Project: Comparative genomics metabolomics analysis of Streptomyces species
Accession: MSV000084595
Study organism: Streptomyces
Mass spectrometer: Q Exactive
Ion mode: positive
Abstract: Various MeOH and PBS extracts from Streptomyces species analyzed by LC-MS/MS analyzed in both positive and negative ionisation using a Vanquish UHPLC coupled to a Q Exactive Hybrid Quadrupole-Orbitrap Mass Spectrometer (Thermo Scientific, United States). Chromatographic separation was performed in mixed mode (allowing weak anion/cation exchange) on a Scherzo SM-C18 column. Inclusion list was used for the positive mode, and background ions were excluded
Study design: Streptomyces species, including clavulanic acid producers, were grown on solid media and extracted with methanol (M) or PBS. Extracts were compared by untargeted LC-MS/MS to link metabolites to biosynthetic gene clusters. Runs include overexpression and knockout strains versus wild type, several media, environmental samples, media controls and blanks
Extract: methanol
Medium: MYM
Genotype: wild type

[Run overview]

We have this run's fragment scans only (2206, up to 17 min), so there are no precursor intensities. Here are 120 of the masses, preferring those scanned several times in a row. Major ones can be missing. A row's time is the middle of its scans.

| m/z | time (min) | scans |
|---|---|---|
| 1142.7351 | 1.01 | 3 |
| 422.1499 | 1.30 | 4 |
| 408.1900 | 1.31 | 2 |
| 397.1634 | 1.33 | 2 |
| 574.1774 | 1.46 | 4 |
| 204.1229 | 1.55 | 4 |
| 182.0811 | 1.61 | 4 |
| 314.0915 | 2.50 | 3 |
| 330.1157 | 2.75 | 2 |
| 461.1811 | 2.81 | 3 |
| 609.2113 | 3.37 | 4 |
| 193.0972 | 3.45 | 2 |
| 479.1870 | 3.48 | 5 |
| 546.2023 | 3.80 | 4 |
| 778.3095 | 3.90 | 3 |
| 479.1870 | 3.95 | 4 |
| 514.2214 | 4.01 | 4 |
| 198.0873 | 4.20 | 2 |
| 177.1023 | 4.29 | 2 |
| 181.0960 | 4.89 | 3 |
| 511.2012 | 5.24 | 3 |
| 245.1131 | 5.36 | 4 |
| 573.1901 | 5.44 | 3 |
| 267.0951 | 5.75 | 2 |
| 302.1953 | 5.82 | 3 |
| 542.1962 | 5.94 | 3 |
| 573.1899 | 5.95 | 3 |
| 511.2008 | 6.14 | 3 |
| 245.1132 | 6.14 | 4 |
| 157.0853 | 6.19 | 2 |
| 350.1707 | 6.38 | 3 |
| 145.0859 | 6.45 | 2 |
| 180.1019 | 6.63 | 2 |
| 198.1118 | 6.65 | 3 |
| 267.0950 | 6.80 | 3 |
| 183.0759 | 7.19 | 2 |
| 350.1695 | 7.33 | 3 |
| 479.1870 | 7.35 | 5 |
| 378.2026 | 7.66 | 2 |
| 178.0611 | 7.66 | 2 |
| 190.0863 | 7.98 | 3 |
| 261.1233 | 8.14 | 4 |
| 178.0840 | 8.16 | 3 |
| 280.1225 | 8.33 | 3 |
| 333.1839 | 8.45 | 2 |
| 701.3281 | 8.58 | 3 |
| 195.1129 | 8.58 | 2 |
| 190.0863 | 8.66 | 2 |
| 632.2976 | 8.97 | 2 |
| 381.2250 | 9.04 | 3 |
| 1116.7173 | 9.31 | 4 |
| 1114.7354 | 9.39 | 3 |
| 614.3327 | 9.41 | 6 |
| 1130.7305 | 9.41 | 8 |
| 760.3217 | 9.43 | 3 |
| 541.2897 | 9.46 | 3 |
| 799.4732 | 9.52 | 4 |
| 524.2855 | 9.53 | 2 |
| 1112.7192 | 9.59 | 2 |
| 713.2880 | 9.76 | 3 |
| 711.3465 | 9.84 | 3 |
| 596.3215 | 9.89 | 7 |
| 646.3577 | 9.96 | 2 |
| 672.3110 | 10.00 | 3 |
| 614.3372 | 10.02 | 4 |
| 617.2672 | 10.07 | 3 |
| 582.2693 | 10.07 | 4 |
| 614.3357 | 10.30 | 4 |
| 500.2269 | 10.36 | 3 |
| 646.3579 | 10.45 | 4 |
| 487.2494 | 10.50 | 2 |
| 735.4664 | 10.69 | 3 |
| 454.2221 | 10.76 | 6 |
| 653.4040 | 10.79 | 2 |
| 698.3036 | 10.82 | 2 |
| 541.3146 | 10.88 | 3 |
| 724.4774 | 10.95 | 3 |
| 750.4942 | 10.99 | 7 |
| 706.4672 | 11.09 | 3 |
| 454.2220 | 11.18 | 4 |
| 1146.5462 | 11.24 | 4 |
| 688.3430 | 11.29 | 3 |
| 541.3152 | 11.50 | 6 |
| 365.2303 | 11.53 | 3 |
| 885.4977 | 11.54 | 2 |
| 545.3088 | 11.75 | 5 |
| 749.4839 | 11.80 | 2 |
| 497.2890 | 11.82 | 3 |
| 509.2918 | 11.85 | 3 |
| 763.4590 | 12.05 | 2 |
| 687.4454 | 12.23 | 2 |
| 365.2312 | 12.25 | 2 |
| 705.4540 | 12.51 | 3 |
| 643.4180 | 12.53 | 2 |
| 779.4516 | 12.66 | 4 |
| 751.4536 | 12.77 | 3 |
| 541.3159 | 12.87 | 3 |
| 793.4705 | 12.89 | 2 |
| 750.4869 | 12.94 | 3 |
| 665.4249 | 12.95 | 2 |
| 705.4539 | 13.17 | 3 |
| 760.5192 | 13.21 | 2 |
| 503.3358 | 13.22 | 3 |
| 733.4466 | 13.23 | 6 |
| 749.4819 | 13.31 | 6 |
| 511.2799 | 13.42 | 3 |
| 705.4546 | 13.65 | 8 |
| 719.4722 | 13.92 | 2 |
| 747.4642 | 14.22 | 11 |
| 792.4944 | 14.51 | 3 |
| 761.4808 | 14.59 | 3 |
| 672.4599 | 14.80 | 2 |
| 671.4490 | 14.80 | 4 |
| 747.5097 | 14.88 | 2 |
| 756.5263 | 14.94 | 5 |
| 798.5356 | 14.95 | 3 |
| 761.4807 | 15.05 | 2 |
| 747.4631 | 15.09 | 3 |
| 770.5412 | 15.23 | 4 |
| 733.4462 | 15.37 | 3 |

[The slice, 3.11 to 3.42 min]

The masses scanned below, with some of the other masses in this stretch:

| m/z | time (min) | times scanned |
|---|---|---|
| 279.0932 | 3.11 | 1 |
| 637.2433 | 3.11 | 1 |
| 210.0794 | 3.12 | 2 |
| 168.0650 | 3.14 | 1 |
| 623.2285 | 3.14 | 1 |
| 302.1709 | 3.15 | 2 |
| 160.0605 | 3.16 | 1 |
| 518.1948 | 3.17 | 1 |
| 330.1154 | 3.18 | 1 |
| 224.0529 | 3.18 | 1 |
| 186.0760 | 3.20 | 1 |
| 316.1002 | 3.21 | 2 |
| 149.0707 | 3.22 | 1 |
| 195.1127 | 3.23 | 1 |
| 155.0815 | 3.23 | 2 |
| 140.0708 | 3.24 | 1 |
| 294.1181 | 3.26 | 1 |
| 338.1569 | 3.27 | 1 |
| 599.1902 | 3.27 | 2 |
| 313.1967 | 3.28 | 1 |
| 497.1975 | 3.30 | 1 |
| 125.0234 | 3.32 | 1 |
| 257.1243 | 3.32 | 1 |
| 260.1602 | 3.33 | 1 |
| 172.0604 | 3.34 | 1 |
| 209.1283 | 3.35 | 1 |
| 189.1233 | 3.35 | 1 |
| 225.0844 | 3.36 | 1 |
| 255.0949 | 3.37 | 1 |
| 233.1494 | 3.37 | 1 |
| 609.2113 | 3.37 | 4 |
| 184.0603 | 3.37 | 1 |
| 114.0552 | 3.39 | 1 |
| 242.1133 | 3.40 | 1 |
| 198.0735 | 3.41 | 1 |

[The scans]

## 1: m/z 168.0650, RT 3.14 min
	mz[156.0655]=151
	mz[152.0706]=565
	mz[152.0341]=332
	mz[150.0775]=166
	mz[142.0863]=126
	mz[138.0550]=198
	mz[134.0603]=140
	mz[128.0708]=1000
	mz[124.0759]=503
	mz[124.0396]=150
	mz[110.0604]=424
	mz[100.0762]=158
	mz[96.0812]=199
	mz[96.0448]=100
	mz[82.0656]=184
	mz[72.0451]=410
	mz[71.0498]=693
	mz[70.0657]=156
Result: Ion formula C8H10NO3+; adduct and structure open. This scan alone may not settle the call.
Annotated peaks: 152.0341: C7H6NO3+ (CH4 lost) | 138.0550: C7H8NO2+ (CH2O lost) | 124.0759: C7H10NO+ (CO2 lost) | 124.0396: C6H6NO2+ (C2H4O lost) | 110.0604: C6H8NO+ (C2H2O2 lost) | 96.0812: C6H10N+ (C2O3 lost) | 96.0448: C5H6NO+ (C3H4O2 lost) | 82.0656: C5H8N+ (C3H2O3 lost) | 72.0451: C3H6NO+ (C5H4O2 lost) | 71.0498: C4H7O+ (C4H3NO2 lost) | 70.0657: C4H8N+ (C4H2O3 lost)

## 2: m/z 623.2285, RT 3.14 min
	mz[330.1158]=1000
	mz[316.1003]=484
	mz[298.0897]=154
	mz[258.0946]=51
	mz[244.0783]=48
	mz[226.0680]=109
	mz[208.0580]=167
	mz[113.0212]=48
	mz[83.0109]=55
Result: Ion formula probably C23H40N2NaO16+.
Annotated peaks: 330.1158: C12H21NNaO8+ | 316.1003: C11H19NNaO8+ | 298.0897: C11H17NNaO7+ | 258.0946: C9H17NNaO6+ | 226.0680: C8H13NNaO5+ | 208.0580: C8H11NNaO4+ | 113.0212: C3H6NaO3+ | 83.0109: C2H4NaO2+

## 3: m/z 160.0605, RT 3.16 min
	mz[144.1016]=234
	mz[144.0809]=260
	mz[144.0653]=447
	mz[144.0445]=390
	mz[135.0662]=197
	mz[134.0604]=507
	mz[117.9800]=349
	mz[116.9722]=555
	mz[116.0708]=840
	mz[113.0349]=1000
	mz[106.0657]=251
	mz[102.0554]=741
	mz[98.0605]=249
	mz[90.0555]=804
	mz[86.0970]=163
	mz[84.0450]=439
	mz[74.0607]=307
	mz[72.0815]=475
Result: Likely formula C6H9NO4 ([M+H]+, ion C6H10NO4+).

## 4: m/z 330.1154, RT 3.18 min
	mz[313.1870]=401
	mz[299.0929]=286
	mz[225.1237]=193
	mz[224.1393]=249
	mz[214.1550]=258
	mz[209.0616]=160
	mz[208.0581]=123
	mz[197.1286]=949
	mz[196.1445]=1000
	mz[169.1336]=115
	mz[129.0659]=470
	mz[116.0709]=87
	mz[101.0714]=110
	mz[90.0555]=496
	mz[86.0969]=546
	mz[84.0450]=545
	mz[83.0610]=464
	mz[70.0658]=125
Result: Ion formula C12H21NNaO8+; adduct and structure open. This scan alone may not settle the call. Much of the strong signal is not assigned to this ion.

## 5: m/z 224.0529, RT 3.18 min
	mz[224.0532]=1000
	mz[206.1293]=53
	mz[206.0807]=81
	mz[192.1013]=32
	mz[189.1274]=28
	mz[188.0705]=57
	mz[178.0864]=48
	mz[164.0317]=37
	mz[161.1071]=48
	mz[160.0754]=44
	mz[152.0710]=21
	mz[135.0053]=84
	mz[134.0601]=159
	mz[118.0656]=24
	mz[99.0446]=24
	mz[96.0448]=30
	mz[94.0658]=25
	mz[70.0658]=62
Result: Ion formula probably C8H11NNaO5+.
Annotated peaks: 224.0532: precursor | 164.0317: C6H7NNaO3+ (C2H4O2 lost) | 135.0053: C5H4NaO3+ (C3H7NO2 lost) | 99.0446: C5H7O2+ | 96.0448: C5H6NO+ | 94.0658: C6H8N+ | 70.0658: C4H8N+

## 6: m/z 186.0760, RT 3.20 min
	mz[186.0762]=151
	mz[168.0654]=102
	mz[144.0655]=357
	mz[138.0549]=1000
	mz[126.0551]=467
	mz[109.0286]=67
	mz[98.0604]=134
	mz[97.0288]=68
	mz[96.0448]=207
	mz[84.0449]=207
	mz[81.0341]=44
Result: Ion formula C8H12NO4+; adduct and structure open. Class: Organooxygen compounds.
Annotated peaks: 186.0762: precursor | 168.0654: C8H10NO3+ (H2O lost) | 144.0655: C6H10NO3+ (C2H2O lost) | 138.0549: C7H8NO2+ (CH4O2 lost) | 126.0551: C6H8NO2+ (C2H4O2 lost) | 109.0286: C6H5O2+ (C2H7NO2 lost) | 98.0604: C5H8NO+ (C3H4O3 lost) | 97.0288: C5H5O2+ (C3H7NO2 lost) | 96.0448: C5H6NO+ (C3H6O3 lost) | 84.0449: C4H6NO+ | 81.0341: C5H5O+

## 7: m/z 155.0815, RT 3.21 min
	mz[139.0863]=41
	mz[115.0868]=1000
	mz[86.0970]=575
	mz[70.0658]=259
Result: Ion formula C7H11N2O2+; adduct and structure open.
Annotated peaks: 70.0658: C4H8N+ (C3H3NO2 lost)

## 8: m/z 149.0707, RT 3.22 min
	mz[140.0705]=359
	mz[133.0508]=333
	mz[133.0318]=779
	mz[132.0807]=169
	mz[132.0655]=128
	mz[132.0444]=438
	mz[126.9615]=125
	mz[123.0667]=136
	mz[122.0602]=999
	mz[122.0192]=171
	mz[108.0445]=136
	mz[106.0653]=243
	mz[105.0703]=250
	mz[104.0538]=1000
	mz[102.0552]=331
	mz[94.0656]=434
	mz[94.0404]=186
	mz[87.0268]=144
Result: Ion formula probably C8H9N2O+.

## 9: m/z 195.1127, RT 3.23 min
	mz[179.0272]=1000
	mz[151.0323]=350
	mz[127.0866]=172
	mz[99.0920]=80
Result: Ion formula probably C10H15N2O2+. Much of the strong signal is not assigned to this ion.

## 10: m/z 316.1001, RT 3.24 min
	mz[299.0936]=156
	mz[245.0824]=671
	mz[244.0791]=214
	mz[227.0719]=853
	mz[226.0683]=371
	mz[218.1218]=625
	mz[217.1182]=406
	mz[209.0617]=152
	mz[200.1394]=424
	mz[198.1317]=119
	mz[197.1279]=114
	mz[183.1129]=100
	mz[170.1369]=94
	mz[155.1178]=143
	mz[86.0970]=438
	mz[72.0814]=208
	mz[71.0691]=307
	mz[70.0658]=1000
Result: Likely N-Acetylmuramic Acid, CC(=O)NC1C(O)OC(CO)C(O)C1OC(C)C(=O)O or a close isomer (C11H19NO8, [M+Na]+).

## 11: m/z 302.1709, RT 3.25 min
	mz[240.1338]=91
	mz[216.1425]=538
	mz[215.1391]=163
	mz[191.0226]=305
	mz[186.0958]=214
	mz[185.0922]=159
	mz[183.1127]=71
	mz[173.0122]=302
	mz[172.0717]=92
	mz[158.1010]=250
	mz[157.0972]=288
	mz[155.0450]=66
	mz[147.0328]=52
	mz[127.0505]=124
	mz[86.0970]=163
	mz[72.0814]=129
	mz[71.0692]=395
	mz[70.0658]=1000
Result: Likely formula C13H23N3O5 ([M+H]+, ion C13H24N3O5+).
Annotated peaks: 240.1338: C11H18N3O3+ (C2H6O2 lost) | 215.1391: C10H19N2O3+ (C3H5NO2 lost) | 185.0922: C8H13N2O3+ | 183.1127: C9H15N2O2+ | 172.0717: C6H10N3O3+ | 157.0972: C7H13N2O2+ | 155.0450: C6H7N2O3+ | 127.0505: C5H7N2O2+ | 86.0970: C5H12N+ | 72.0814: C4H10N+ | 70.0658: C4H8N+

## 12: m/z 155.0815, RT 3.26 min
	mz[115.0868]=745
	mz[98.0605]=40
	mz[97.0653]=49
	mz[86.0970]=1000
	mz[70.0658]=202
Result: Ion formula C7H11N2O2+; adduct and structure open. Much of the strong signal is not assigned to this ion.

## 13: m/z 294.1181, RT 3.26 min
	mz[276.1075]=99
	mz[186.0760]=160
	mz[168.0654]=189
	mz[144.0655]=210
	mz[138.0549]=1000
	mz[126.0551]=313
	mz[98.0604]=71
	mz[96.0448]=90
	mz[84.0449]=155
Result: Elutes with scan 10, and together they fit one molecule, C11H19NO8, as [M+Na]+ there and [M+H]+ here. C11H19NO8, seen as [M+H]+. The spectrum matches N-Acetylmuramic Acid, CC(=O)NC1C(O)OC(CO)C(O)C1OC(C)C(=O)O (MSI level 2). (Organooxygen compounds).
Annotated peaks: 276.1075: C11H18NO7+ (H2O lost) | 186.0760: C8H12NO4+ | 168.0654: C8H10NO3+ | 144.0655: C6H10NO3+ | 138.0549: C7H8NO2+ | 126.0551: C6H8NO2+ | 98.0604: C5H8NO+ | 96.0448: C5H6NO+ | 84.0449: C4H6NO+

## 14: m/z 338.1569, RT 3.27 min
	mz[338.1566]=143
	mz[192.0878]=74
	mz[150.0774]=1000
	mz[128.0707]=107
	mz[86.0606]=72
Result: Likely formula C13H19N7O4 ([M+H]+, ion C13H20N7O4+). Class: Purine nucleosides.
Annotated peaks: 338.1566: precursor | 192.0878: C8H10N5O+ | 150.0774: C6H8N5+ | 128.0707: C6H10NO2+ | 86.0606: C4H8NO+

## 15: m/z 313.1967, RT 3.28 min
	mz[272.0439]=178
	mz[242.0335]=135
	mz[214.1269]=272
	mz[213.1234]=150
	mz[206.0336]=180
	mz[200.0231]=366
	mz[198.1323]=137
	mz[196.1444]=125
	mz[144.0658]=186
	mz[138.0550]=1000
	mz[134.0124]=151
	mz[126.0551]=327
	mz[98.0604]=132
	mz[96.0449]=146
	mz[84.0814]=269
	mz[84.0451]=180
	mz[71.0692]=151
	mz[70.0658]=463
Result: Small ions: 98.0604 C5H8NO+, 96.0449 C5H6NO+, 84.0814 C5H10N+. Often a marker: 84.0814 (lysine or pipecolate immonium); isomers are possible.

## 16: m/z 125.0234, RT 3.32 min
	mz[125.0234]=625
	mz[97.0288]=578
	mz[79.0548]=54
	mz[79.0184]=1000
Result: Ion formula probably C6H5O3+.
Annotated peaks: 125.0234: precursor | 97.0288: C5H5O2+ (CO lost) | 79.0184: C5H3O+ (CH2O2 lost)

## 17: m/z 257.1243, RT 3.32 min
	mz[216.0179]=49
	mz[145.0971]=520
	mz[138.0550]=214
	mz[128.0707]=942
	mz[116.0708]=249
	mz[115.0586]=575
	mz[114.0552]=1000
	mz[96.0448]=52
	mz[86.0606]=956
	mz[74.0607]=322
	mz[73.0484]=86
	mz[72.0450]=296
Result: Ion formula probably C10H17N4O4+.
Annotated peaks: 145.0971: C6H13N2O2+ | 138.0550: C7H8NO2+ | 128.0707: C6H10NO2+ | 116.0708: C5H10NO2+ | 114.0552: C5H8NO2+ | 96.0448: C5H6NO+ | 86.0606: C4H8NO+ | 74.0607: C3H8NO+ | 72.0450: C3H6NO+

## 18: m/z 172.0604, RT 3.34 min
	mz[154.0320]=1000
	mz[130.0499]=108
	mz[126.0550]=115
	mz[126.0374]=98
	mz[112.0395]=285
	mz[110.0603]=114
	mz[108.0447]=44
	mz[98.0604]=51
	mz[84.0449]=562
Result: Likely formula C7H9NO4 ([M+H]+, ion C7H10NO4+).
Annotated peaks: 130.0499: C5H8NO3+ (C2H2O lost) | 126.0550: C6H8NO2+ (CH2O2 lost) | 112.0395: C5H6NO2+ (C2H4O2 lost) | 110.0603: C6H8NO+ (CH2O3 lost) | 108.0447: C6H6NO+ (CH2O2 + H2O lost) | 98.0604: C5H8NO+ (C2H2O3 lost) | 84.0449: C4H6NO+ (C3H4O3 lost)

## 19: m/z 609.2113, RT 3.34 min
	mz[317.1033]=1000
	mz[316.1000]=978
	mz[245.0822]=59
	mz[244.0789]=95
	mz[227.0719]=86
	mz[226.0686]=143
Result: Ion formula C22H38N2NaO16+; adduct and structure open. Class: Organooxygen compounds.
Annotated peaks: 317.1033: C17H17O6+ | 316.1000: C11H19NNaO8+ | 244.0789: C8H15NNaO6+ | 226.0686: C8H13NNaO5+

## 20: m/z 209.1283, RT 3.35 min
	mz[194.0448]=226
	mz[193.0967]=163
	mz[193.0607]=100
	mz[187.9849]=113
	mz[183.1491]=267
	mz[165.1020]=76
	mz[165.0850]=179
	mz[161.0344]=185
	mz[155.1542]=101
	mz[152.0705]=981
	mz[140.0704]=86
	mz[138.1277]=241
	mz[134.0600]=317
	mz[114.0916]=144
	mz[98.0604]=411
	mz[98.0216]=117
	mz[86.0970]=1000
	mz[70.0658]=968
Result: Ion formula C11H17N2O2+; adduct and structure open.
Annotated peaks: 193.0967: C10H13N2O2+ (CH4 lost) | 165.1020: C9H13N2O+ (C2H4O lost) | 152.0705: C8H10NO2+ (C3H7N lost) | 140.0704: C7H10NO2+ (C4H7N lost) | 138.1277: C9H16N+ (C2HNO2 lost) | 134.0600: C8H8NO+ (C3H9NO lost) | 114.0916: C6H12NO+ (C5H5NO lost) | 98.0604: C5H8NO+ | 86.0970: C5H12N+ | 70.0658: C4H8N+

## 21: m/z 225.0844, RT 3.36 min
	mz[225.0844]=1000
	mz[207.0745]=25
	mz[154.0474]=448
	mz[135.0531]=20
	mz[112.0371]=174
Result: Likely formula C8H14N2O4 ([M+Na]+, ion C8H14N2NaO4+). Class: Carboxylic acids and derivatives.
Candidates for C8H14N2O4 [M+Na]+, with the chance of each: Hydroxyprolyl-Alanine, CC(NC(=O)C1CC(O)CN1)C(=O)O (11%) | 2-[[(2S)-2-acetamidopropanoyl]amino]propanoic acid, CC(=O)NC(C)C(=O)NC(C)C(=O)O (11%) | none of these (78%)
Annotated peaks: 225.0844: precursor | 207.0745: C8H12N2NaO3+ (H2O lost) | 154.0474: C5H9NNaO3+ (C3H5NO lost) | 135.0531: C5H8N2NaO+ (C3H6O3 lost) | 112.0371: C3H7NNaO2+

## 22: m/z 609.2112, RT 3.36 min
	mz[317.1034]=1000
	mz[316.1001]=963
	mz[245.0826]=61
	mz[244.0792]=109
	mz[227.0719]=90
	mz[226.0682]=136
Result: Ion formula C22H38N2NaO16+; adduct and structure open. Class: Organooxygen compounds.
Annotated peaks: 317.1034: C17H17O6+ | 316.1001: C11H19NNaO8+ | 244.0792: C8H15NNaO6+ | 226.0682: C8H13NNaO5+

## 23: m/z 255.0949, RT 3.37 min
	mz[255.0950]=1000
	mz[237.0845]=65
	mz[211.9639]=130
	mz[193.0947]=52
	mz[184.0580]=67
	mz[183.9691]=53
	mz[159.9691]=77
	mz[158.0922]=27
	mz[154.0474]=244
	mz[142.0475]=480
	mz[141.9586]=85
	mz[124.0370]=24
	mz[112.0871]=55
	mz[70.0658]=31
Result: Ion formula probably C9H16N2NaO5+. This ion alone may not settle the call.
Annotated peaks: 255.0950: precursor | 237.0845: C9H14N2NaO4+ (H2O lost) | 193.0947: C8H14N2NaO2+ (CH2O3 lost) | 184.0580: C6H11NNaO4+ (C3H5NO lost) | 154.0474: C5H9NNaO3+ | 142.0475: C4H9NNaO3+ | 124.0370: C4H7NNaO2+ | 70.0658: C4H8N+

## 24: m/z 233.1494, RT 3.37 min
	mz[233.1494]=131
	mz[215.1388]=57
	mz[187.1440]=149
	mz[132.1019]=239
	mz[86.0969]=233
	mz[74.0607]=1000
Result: Likely formula C10H20N2O4 ([M+H]+, ion C10H21N2O4+). Class: Carboxylic acids and derivatives.
Annotated peaks: 233.1494: precursor | 215.1388: C10H19N2O3+ (H2O lost) | 187.1440: C9H19N2O2+ (CH2O2 lost) | 132.1019: C6H14NO2+ | 86.0969: C5H12N+ | 74.0607: C3H8NO+

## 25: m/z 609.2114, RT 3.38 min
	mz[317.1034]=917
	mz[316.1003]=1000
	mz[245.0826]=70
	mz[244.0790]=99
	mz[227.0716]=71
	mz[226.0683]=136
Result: Ion formula C22H38N2NaO16+; adduct and structure open. Class: Organooxygen compounds.
Annotated peaks: 317.1034: C17H17O6+ | 316.1003: C11H19NNaO8+ | 244.0790: C8H15NNaO6+ | 226.0683: C8H13NNaO5+

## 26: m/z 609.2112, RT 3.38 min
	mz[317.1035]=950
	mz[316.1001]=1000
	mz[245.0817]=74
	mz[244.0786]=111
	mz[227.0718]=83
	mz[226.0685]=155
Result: Ion formula C22H38N2NaO16+; adduct and structure open. Class: Organooxygen compounds.
Annotated peaks: 316.1001: C11H19NNaO8+ | 245.0817: C14H13O4+ | 244.0786: C8H15NNaO6+ | 226.0685: C8H13NNaO5+

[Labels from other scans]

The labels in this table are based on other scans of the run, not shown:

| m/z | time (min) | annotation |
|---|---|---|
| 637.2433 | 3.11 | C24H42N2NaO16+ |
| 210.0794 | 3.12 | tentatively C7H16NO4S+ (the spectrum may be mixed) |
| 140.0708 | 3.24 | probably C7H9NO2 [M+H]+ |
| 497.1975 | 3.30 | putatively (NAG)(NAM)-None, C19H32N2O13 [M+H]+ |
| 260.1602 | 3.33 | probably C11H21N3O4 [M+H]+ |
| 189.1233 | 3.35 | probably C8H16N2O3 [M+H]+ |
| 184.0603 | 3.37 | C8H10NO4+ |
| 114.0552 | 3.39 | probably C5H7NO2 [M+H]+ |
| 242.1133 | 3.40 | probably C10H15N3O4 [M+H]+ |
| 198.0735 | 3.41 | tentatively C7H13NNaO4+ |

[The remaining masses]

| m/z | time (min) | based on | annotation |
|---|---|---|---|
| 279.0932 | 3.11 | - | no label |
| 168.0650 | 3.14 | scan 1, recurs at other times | probably C8H10NO3+ (perhaps background, or a peak's tail) |
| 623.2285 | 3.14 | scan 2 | tentatively C23H40N2NaO16+ |
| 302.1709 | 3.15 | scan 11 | probably C13H23N3O5 [M+H]+ |
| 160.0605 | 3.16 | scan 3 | probably C6H9NO4 [M+H]+ |
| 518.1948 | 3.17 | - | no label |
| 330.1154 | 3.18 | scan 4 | probably C12H21NNaO8+ (the spectrum may be mixed) |
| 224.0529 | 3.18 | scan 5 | tentatively C8H11NNaO5+ |
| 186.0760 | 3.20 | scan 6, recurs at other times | C8H12NO4+ (perhaps background, or a peak's tail) |
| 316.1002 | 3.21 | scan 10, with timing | probably [M+Na]+ of the molecule that gives 294.1181 (putatively N-Acetylmuramic Acid) |
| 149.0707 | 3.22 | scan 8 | tentatively C8H9N2O+ |
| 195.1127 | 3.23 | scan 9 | tentatively C10H15N2O2+ (the spectrum may be mixed) |
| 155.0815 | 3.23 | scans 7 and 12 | C7H11N2O2+ |
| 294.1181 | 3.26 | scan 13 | putatively N-Acetylmuramic Acid, C11H19NO8 [M+H]+ |
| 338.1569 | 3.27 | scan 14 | probably C13H19N7O4 [M+H]+ |
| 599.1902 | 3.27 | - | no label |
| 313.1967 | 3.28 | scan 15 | no label |
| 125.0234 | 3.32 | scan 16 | tentatively C6H5O3+ |
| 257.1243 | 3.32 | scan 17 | tentatively C10H17N4O4+ |
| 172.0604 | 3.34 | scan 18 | probably C7H9NO4 [M+H]+ |
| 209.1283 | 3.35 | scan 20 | C11H17N2O2+ |
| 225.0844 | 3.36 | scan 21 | probably C8H14N2O4 [M+Na]+ |
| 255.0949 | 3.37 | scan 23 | tentatively C9H16N2NaO5+ |
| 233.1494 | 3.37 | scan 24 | probably C10H20N2O4 [M+H]+ |
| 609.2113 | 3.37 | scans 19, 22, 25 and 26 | C22H38N2NaO16+ |

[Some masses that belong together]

- At 3.26 min, 2 masses probably come from one molecule, putatively N-Acetylmuramic Acid (C11H19NO8): 294.1181 [M+H]+ and 316.1002 [M+Na]+.